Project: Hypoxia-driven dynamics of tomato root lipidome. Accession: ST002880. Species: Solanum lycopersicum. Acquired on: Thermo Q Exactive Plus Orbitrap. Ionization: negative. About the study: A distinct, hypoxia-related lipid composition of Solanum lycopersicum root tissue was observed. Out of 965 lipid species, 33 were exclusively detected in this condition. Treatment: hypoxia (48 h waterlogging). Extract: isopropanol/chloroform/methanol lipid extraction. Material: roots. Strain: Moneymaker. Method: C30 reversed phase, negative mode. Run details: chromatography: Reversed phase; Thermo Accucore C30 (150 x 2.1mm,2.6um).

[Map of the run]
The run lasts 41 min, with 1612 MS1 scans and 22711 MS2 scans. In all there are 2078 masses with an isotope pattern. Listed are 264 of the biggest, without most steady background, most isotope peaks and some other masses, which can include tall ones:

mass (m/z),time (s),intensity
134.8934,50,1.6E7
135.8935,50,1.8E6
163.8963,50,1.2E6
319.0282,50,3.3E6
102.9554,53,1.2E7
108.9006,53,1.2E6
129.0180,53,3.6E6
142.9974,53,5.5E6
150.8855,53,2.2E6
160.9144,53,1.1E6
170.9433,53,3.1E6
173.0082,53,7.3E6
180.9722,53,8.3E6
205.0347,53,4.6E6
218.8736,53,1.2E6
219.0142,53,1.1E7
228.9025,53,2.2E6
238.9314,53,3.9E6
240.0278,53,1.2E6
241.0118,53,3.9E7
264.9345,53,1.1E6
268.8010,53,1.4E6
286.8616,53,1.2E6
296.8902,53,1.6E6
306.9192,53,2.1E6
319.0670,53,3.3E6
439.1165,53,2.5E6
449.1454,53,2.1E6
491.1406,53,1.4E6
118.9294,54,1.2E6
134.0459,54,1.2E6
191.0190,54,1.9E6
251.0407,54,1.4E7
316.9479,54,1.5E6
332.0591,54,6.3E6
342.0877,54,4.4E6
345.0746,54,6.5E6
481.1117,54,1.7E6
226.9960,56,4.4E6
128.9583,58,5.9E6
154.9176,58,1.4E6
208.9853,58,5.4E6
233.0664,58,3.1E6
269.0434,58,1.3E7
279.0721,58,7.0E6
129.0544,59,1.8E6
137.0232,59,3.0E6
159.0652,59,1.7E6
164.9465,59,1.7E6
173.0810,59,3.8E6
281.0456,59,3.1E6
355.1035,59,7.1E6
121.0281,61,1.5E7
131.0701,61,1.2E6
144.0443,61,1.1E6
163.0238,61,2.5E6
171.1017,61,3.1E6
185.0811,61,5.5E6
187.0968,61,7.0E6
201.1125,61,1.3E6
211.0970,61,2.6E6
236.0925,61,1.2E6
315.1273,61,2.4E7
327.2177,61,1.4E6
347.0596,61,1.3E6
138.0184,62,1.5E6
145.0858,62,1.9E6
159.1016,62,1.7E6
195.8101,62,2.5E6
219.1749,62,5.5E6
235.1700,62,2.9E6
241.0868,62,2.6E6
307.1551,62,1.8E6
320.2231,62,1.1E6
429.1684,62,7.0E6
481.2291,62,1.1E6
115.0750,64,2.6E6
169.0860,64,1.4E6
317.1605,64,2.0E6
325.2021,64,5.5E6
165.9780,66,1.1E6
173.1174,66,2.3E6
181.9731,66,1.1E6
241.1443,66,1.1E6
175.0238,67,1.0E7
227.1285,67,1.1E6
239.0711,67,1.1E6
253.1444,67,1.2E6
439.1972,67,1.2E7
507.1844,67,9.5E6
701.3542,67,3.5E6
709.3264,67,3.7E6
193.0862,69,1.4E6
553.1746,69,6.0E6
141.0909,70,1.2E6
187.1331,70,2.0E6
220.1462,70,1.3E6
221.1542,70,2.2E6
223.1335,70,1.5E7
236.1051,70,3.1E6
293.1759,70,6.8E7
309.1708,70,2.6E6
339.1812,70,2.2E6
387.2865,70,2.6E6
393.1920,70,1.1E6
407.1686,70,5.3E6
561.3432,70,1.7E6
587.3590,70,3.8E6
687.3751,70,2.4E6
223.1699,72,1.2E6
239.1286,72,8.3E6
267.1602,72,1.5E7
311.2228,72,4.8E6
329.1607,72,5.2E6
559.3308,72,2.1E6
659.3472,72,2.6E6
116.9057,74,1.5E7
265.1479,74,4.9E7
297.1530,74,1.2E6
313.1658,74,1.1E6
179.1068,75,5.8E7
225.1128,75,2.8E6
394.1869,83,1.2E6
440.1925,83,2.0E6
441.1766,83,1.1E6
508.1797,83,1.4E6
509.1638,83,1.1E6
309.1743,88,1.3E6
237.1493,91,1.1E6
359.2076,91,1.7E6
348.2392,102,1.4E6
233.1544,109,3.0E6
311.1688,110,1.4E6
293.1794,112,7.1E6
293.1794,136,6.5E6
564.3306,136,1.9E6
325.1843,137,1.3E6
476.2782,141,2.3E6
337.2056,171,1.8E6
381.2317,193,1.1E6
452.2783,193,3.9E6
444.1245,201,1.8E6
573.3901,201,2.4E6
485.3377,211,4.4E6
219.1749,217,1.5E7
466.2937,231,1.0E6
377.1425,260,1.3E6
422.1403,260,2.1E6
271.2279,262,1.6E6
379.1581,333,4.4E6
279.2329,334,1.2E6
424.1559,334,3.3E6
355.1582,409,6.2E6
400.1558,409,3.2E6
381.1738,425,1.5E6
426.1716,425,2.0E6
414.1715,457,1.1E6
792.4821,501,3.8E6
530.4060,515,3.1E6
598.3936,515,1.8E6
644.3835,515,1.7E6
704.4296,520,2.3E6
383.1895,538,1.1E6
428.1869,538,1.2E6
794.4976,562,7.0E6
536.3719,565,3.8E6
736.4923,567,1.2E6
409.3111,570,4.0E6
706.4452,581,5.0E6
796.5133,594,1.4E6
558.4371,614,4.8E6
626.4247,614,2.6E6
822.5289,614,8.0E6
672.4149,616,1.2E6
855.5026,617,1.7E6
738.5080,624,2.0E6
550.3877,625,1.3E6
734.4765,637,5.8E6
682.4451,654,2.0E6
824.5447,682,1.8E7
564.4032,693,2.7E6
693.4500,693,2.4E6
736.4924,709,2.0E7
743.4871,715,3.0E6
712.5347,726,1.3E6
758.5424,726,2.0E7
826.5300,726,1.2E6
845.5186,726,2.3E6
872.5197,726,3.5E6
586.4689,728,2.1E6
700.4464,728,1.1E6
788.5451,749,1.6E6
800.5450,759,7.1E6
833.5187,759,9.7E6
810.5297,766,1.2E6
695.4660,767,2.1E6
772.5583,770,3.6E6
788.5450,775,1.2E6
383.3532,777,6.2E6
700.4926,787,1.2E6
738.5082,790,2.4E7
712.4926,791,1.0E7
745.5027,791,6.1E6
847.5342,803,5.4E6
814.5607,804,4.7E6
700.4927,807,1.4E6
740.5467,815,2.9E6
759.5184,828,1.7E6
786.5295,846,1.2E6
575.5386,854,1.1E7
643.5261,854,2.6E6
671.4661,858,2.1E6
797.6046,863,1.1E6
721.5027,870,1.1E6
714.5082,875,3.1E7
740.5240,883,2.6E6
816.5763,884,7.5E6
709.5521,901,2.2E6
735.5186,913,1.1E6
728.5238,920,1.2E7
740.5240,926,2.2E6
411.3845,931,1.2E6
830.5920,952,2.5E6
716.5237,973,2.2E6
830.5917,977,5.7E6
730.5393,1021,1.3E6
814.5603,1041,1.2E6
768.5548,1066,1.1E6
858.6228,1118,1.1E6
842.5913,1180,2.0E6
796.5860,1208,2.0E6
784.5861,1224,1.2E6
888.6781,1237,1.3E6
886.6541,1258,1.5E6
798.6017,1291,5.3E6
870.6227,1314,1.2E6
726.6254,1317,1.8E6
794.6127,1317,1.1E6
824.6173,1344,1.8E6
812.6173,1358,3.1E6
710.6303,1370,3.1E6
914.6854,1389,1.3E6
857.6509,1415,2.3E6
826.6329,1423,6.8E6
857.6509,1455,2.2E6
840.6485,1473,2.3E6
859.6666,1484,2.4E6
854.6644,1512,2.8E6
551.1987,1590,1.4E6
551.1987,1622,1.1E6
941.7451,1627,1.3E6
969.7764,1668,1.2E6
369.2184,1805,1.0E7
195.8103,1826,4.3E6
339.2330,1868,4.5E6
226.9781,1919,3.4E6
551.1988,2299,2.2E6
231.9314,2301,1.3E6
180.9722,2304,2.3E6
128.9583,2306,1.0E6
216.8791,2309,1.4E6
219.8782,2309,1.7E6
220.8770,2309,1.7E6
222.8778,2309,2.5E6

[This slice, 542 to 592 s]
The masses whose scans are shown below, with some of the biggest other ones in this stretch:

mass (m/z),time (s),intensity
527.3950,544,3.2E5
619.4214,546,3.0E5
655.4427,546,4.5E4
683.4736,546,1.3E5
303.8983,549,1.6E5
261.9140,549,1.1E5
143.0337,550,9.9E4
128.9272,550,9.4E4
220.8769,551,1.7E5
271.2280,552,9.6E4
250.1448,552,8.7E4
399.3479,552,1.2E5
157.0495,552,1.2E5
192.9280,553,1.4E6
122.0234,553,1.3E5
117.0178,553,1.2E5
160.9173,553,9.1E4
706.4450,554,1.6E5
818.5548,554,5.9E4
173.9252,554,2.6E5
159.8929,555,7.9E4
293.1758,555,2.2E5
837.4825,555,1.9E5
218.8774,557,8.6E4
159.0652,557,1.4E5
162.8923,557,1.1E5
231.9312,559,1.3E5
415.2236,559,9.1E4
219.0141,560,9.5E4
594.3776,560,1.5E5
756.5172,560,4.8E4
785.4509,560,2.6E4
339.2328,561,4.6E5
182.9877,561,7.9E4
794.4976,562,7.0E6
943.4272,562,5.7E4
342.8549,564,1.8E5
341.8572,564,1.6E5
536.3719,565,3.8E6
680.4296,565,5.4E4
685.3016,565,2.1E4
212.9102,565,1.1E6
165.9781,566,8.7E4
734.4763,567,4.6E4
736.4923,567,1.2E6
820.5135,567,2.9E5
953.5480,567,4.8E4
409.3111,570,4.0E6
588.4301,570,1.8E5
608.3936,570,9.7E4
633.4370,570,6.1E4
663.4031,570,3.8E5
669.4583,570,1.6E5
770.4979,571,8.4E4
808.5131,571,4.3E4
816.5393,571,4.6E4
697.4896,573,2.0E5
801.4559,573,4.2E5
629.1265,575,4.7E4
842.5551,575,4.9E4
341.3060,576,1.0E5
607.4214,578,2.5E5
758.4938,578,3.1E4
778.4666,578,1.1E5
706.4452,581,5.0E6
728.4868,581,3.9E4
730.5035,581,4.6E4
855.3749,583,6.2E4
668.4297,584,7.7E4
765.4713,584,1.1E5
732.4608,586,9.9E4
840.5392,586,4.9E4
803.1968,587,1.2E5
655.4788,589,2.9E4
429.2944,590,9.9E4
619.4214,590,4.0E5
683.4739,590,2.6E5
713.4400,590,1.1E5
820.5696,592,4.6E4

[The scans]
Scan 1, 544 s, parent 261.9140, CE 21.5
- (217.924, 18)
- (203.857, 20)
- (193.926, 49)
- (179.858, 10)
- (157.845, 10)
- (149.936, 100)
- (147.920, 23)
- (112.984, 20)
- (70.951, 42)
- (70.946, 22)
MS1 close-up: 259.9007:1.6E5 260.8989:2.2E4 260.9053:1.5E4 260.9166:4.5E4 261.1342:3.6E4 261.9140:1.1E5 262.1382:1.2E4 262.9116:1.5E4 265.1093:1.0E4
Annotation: Likely inorganic or metal-containing ion. Confidence 0.80.

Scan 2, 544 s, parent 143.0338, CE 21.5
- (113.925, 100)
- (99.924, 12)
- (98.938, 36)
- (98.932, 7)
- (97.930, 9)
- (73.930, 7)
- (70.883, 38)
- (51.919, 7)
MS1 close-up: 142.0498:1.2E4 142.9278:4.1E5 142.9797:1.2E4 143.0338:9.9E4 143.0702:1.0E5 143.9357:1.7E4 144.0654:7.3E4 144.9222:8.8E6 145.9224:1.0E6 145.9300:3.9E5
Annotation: Likely inorganic or metal-containing ion. Confidence 0.80. The spectrum may be mixed.

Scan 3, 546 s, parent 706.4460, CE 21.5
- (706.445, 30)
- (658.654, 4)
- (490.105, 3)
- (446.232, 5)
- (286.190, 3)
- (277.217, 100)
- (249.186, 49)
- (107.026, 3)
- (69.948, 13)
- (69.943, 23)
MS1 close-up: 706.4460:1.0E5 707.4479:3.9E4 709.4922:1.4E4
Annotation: Tentatively the lipid PE 34:6 (C39H66NO8P, [M-H]-). Confidence 0.70.
Annotated peaks: m/z 249.186 C16H25O2-; m/z 277.217 C18H29O2-; m/z 446.232 C21H37NO7P-; m/z 706.445 precursor

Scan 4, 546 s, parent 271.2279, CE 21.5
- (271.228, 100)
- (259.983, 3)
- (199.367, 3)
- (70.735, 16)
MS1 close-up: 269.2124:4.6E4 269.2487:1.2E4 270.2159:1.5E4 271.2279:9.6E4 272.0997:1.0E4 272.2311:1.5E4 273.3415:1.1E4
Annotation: Ion formula probably C16H31O3-. A better scan would help confirm this.

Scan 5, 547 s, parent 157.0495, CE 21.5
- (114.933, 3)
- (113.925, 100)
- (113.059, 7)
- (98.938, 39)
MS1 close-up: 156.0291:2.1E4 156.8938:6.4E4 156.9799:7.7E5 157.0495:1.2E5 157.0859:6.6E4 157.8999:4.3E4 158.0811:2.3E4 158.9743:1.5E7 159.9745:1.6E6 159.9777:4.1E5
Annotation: Likely inorganic or metal-containing ion. Confidence 0.80. The spectrum may be mixed.

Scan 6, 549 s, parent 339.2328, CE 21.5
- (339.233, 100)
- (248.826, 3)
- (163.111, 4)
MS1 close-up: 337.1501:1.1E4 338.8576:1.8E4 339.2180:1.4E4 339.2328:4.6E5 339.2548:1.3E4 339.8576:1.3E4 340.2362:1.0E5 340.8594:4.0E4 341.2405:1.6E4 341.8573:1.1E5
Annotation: Likely 2,2`-Methylenebis(6-tert-butyl-p-cresol), Cc1cc(Cc2cc(C)cc(C(C)(C)C)c2O)c(O)c(C(C)(C)C)c1 (C23H32O2, [M-H]-).

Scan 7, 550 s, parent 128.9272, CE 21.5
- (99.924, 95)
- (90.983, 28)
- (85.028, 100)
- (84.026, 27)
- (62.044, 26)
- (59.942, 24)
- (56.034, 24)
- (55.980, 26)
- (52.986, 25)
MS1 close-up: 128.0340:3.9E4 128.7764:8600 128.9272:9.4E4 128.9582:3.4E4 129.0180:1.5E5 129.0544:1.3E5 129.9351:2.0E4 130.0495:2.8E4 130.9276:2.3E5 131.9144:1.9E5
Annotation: Likely inorganic or metal-containing ion. A better scan would help confirm this. Confidence 0.78. The spectrum may be mixed.

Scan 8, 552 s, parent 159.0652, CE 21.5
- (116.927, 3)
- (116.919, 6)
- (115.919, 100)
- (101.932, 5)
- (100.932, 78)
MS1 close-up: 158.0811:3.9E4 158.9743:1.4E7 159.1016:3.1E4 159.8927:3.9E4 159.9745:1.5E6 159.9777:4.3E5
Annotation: Likely inorganic or metal-containing ion. Confidence 0.80. The spectrum may be mixed.

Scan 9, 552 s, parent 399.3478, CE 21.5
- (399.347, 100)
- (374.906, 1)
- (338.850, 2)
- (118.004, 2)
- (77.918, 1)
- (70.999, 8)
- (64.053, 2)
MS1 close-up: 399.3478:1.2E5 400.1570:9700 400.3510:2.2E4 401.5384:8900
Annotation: Ion formula probably C24H47O4-. A better scan would help confirm this.

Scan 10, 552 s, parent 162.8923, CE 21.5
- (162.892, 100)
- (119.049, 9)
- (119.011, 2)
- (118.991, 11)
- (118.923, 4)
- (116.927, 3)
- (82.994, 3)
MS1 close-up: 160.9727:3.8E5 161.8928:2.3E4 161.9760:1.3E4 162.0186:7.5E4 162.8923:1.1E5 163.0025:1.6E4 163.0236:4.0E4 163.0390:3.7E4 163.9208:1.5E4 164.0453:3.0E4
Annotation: Likely inorganic or metal-containing ion. A better scan would help confirm this. Confidence 0.78. The spectrum may be mixed.

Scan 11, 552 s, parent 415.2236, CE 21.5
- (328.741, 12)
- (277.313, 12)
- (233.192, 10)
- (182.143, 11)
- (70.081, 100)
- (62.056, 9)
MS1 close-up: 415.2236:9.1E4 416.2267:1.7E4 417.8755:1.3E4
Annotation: Ion formula probably C23H31N2O5-. Another ion of the same compound would help confirm this. Some main peaks are unassigned, so the spectrum may be mixed.

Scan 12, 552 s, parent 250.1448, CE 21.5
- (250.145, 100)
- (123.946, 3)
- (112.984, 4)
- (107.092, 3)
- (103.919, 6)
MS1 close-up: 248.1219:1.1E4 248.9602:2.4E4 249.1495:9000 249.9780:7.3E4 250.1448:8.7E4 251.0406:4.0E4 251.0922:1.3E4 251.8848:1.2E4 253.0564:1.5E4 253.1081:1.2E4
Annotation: Likely inorganic or metal-containing ion. A better scan would help confirm this. Confidence 0.78.

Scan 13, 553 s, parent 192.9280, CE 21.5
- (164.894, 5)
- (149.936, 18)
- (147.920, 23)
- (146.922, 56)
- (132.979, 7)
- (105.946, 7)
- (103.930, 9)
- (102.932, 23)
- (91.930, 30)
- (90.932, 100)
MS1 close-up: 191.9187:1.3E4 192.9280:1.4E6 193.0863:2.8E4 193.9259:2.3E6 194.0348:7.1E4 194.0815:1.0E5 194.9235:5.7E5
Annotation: Likely inorganic or metal-containing ion. Confidence 0.80.

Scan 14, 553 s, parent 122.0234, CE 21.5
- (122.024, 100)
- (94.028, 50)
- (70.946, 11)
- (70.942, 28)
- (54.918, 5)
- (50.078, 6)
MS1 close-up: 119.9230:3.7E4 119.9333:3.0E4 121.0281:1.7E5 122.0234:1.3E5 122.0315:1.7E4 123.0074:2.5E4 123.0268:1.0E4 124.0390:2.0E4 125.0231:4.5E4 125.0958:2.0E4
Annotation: Likely inorganic or metal-containing ion. A better scan would help confirm this. Confidence 0.78.

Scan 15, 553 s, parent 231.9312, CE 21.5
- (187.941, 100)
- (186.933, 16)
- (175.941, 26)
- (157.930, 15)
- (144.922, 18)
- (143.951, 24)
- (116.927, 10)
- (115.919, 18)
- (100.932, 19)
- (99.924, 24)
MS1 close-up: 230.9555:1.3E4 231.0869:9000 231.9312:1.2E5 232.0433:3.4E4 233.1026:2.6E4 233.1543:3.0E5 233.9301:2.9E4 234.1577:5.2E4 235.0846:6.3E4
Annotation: Likely inorganic or metal-containing ion. Confidence 0.80.

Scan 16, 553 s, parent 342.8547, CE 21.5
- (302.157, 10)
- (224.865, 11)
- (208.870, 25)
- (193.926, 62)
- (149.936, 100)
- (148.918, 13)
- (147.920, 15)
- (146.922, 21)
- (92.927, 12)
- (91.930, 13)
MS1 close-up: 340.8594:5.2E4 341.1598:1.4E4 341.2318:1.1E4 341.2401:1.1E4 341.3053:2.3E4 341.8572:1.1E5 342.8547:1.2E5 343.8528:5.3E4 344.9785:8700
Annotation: Likely inorganic or metal-containing ion. Confidence 0.80.

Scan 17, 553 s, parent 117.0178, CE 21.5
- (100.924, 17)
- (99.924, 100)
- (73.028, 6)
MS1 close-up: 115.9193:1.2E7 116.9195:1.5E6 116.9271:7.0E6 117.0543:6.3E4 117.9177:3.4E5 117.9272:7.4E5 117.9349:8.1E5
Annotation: Likely inorganic or metal-containing ion. Confidence 0.80. The spectrum may be mixed.

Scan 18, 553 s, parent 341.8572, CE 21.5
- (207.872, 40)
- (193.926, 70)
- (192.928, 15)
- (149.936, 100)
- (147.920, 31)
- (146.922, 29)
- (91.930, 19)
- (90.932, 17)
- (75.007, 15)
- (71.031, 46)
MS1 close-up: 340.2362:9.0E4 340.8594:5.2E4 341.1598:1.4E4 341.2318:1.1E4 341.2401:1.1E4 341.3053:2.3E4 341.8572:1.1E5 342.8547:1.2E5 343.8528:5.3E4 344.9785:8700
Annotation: Likely inorganic or metal-containing ion. Confidence 0.80.

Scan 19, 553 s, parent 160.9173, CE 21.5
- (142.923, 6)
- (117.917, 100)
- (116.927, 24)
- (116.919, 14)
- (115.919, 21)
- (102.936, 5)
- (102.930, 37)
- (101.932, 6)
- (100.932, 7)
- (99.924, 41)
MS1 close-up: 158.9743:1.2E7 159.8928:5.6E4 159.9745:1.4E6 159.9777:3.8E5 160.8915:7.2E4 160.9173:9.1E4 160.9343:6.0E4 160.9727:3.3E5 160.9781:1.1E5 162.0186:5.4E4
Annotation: Likely inorganic or metal-containing ion. Confidence 0.80. The spectrum may be mixed.

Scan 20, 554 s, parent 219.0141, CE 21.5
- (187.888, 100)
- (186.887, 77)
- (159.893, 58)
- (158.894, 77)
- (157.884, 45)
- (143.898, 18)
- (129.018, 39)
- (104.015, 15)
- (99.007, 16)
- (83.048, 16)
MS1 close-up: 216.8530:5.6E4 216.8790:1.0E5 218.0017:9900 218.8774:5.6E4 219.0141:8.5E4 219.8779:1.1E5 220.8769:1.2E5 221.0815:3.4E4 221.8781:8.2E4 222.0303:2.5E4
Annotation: Likely inorganic or metal-containing ion. Confidence 0.80.

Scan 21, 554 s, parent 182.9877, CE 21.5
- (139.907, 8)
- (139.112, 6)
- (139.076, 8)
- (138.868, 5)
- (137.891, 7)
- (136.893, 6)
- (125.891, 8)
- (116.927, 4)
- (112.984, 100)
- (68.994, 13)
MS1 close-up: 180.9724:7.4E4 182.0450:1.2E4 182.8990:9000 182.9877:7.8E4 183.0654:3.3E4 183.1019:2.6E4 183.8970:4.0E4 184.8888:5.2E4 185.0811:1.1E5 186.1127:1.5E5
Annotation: Likely inorganic or metal-containing ion. Confidence 0.80.

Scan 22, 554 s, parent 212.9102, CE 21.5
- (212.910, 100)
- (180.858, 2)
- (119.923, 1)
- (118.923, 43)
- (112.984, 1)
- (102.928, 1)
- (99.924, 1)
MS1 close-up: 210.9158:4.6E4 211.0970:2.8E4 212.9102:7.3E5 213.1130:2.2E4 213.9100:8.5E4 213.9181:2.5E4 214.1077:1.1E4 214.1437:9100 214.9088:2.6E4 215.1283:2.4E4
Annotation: Likely inorganic or metal-containing ion. Confidence 0.80.

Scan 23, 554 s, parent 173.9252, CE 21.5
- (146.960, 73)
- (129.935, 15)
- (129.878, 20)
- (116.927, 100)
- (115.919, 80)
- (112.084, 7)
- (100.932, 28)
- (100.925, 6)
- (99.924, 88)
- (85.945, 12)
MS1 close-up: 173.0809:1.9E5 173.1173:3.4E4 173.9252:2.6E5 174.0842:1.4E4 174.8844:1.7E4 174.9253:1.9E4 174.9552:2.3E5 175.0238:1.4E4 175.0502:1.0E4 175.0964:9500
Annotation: Likely inorganic or metal-containing ion. Confidence 0.80.

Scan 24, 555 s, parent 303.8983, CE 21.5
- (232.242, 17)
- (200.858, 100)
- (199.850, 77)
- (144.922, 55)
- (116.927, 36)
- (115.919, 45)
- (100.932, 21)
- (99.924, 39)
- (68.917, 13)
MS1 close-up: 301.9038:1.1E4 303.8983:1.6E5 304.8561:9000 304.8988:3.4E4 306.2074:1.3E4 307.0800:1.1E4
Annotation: Likely inorganic or metal-containing ion. Confidence 0.80.

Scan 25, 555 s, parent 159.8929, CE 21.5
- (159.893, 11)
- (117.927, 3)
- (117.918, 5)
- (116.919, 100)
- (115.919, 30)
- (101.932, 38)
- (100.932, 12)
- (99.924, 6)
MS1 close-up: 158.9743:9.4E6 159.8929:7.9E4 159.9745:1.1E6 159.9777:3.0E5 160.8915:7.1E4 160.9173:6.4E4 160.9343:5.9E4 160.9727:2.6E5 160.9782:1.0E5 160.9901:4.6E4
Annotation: Likely inorganic or metal-containing ion. Confidence 0.80. The spectrum may be mixed.

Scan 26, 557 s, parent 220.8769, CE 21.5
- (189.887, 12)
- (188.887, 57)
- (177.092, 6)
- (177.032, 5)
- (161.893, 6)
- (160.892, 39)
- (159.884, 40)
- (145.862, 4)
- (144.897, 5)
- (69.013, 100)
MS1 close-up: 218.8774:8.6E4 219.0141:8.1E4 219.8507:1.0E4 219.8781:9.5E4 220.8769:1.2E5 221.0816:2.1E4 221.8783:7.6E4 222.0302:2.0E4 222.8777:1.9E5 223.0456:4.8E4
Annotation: Likely inorganic or metal-containing ion. Confidence 0.80.

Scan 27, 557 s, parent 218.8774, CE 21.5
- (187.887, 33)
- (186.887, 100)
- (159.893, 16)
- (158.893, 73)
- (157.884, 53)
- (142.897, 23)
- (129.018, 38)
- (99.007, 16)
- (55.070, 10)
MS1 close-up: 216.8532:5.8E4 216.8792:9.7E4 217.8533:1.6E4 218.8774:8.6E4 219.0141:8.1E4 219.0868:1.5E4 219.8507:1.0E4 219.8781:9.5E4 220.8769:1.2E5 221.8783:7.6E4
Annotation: Likely inorganic or metal-containing ion. Confidence 0.80. The spectrum may be mixed.

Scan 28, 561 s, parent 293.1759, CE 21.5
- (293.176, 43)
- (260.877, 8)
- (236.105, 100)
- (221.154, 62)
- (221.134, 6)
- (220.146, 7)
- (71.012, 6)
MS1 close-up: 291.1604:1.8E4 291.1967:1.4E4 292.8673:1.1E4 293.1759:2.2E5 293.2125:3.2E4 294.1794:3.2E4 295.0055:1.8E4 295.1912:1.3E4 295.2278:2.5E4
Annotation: Ion formula C17H25O4-; adduct and structure open. Confidence 1.00.
Annotated peaks: m/z 221.134 C17H17-; m/z 221.154 C14H21O2- (C3H4O2 lost); m/z 236.105 C13H16O4-•; m/z 293.176 precursor

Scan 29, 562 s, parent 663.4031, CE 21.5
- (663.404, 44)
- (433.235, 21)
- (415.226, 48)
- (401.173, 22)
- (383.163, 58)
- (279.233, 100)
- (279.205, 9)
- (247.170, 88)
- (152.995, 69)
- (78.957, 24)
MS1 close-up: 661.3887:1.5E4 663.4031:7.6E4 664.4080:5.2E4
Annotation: Lipid: PA 16:4_18:2 (C37H61O8P, [M-H]-).
Annotated peaks: m/z 152.995 C3H6O5P-; m/z 247.170 C16H23O2-; m/z 279.233 C18H31O2-; m/z 383.163 C19H28O6P-; m/z 401.173 C19H30O7P-; m/z 415.226 C21H36O6P-; m/z 433.235 C21H38O7P-; m/z 663.404 precursor

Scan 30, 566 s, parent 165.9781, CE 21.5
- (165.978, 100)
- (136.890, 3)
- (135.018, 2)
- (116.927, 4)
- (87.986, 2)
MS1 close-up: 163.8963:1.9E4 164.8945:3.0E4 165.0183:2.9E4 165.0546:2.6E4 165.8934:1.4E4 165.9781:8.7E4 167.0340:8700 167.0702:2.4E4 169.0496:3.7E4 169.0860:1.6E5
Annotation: Likely inorganic or metal-containing ion. Confidence 0.65.

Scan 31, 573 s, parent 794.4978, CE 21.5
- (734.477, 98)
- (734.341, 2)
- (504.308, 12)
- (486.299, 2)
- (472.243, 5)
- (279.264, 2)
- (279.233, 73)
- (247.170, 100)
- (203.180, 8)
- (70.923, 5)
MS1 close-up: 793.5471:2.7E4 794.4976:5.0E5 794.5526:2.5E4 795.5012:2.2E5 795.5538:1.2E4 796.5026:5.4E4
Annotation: PC 16:4_18:2, C42H72NO8P, [M+HCOO]-; phosphatidylcholine by its class-specific fragments.
Annotated peaks: m/z 203.180 C15H23-; m/z 247.170 C16H23O2-; m/z 279.233 C18H31O2-; m/z 504.308 C25H47NO7P-; m/z 734.477 C41H69NO8P- (C2H4O2 lost)

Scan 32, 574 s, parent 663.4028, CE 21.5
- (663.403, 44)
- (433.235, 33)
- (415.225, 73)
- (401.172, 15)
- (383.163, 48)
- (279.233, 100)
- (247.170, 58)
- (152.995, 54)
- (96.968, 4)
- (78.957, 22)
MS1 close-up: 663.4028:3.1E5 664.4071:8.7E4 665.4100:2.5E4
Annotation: Fragments are those of a phosphatidic acid. Mass fits PA 16:4_18:2, C37H61O8P, as [M-H]-. Double-bond positions are not determined.
Annotated peaks: m/z 247.170 C16H23O2-; m/z 279.233 C18H31O2-; m/z 383.163 C19H28O6P-; m/z 415.225 C21H36O6P-; m/z 433.235 C21H38O7P-; m/z 663.403 precursor

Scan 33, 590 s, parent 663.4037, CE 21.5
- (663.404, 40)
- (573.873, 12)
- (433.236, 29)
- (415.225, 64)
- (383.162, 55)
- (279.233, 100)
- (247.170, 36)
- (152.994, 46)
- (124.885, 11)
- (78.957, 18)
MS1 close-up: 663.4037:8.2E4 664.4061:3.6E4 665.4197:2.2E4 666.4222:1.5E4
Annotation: PA 16:4_18:2, C37H61O8P, [M-H]-; phosphatidic acid by its class-specific fragments.
Annotated peaks: m/z 247.170 C16H23O2-; m/z 279.233 C18H31O2-; m/z 383.162 C19H28O6P-; m/z 415.225 C21H36O6P-; m/z 433.236 C21H38O7P-; m/z 663.404 precursor

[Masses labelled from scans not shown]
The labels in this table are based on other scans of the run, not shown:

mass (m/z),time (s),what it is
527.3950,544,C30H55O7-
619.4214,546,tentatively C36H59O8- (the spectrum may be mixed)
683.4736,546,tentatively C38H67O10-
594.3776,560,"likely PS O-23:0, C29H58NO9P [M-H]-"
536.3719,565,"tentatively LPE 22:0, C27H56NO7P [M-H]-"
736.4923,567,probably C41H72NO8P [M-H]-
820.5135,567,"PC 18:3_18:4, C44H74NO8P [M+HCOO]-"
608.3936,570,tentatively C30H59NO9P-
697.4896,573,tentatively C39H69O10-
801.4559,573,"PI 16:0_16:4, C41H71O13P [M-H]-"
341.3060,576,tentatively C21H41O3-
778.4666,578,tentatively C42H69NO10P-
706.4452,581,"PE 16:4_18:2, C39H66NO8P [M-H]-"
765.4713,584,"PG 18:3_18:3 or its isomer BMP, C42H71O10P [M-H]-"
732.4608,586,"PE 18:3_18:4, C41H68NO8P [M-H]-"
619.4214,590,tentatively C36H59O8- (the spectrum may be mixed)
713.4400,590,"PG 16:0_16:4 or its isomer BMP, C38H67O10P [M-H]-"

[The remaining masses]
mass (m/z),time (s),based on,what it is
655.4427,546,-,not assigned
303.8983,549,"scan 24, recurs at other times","probably an inorganic or metal-containing ion (perhaps background, or a peak's tail)"
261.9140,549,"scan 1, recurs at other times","probably an inorganic or metal-containing ion (perhaps background, or a peak's tail)"
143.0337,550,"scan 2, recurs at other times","probably an inorganic or metal-containing ion (perhaps background, or a peak's tail)"
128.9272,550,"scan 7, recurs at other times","probably an inorganic or metal-containing ion (perhaps background, or a peak's tail)"
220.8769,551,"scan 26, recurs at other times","probably an inorganic or metal-containing ion (perhaps background, or a peak's tail)"
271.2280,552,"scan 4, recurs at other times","tentatively C16H31O3- (perhaps background, or a peak's tail)"
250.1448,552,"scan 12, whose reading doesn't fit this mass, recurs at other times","not assigned (perhaps background, or a peak's tail)"
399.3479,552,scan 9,tentatively C24H47O4-
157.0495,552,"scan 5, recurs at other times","probably an inorganic or metal-containing ion (perhaps background, or a peak's tail)"
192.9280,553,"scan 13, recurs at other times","probably an inorganic or metal-containing ion (perhaps background, or a peak's tail)"
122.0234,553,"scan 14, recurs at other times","probably an inorganic or metal-containing ion (perhaps background, or a peak's tail)"
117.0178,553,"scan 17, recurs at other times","probably an inorganic or metal-containing ion (perhaps background, or a peak's tail)"
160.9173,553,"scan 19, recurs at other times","probably an inorganic or metal-containing ion (perhaps background, or a peak's tail)"
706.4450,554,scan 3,"tentatively PE 34:6, C39H66NO8P [M-H]-"
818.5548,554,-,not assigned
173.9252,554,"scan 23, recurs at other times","probably an inorganic or metal-containing ion (perhaps background, or a peak's tail)"
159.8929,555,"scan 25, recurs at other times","probably an inorganic or metal-containing ion (perhaps background, or a peak's tail)"
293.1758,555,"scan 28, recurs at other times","C17H25O4- (perhaps background, or a peak's tail)"
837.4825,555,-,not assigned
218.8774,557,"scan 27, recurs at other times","probably an inorganic or metal-containing ion (perhaps background, or a peak's tail)"
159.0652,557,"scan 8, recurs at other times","probably an inorganic or metal-containing ion (perhaps background, or a peak's tail)"
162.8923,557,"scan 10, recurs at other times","probably an inorganic or metal-containing ion (perhaps background, or a peak's tail)"
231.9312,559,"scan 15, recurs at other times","probably an inorganic or metal-containing ion (perhaps background, or a peak's tail)"
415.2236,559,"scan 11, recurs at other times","tentatively C23H31N2O5- (the spectrum may be mixed) (perhaps background, or a peak's tail)"
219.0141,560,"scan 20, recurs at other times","probably an inorganic or metal-containing ion (perhaps background, or a peak's tail)"
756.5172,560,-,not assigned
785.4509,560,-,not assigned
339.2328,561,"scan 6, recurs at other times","likely 2,2`-Methylenebis(6-tert-butyl-p-cresol), C23H32O2 [M-H]-, usually a lab contaminant (perhaps background, or a peak's tail)"
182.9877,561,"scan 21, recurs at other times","probably an inorganic or metal-containing ion (perhaps background, or a peak's tail)"
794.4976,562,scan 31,"PC 16:4_18:2, C42H72NO8P [M+HCOO]-"
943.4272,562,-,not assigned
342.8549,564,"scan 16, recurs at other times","probably an inorganic or metal-containing ion (perhaps background, or a peak's tail)"
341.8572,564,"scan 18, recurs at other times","probably an inorganic or metal-containing ion (perhaps background, or a peak's tail)"
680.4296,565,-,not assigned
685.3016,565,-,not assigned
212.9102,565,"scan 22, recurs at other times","probably an inorganic or metal-containing ion (perhaps background, or a peak's tail)"
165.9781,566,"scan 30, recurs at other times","probably an inorganic or metal-containing ion (perhaps background, or a peak's tail)"
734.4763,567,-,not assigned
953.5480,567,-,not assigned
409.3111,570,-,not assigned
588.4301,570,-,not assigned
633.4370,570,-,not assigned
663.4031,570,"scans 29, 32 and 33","PA 16:4_18:2, C37H61O8P [M-H]-"
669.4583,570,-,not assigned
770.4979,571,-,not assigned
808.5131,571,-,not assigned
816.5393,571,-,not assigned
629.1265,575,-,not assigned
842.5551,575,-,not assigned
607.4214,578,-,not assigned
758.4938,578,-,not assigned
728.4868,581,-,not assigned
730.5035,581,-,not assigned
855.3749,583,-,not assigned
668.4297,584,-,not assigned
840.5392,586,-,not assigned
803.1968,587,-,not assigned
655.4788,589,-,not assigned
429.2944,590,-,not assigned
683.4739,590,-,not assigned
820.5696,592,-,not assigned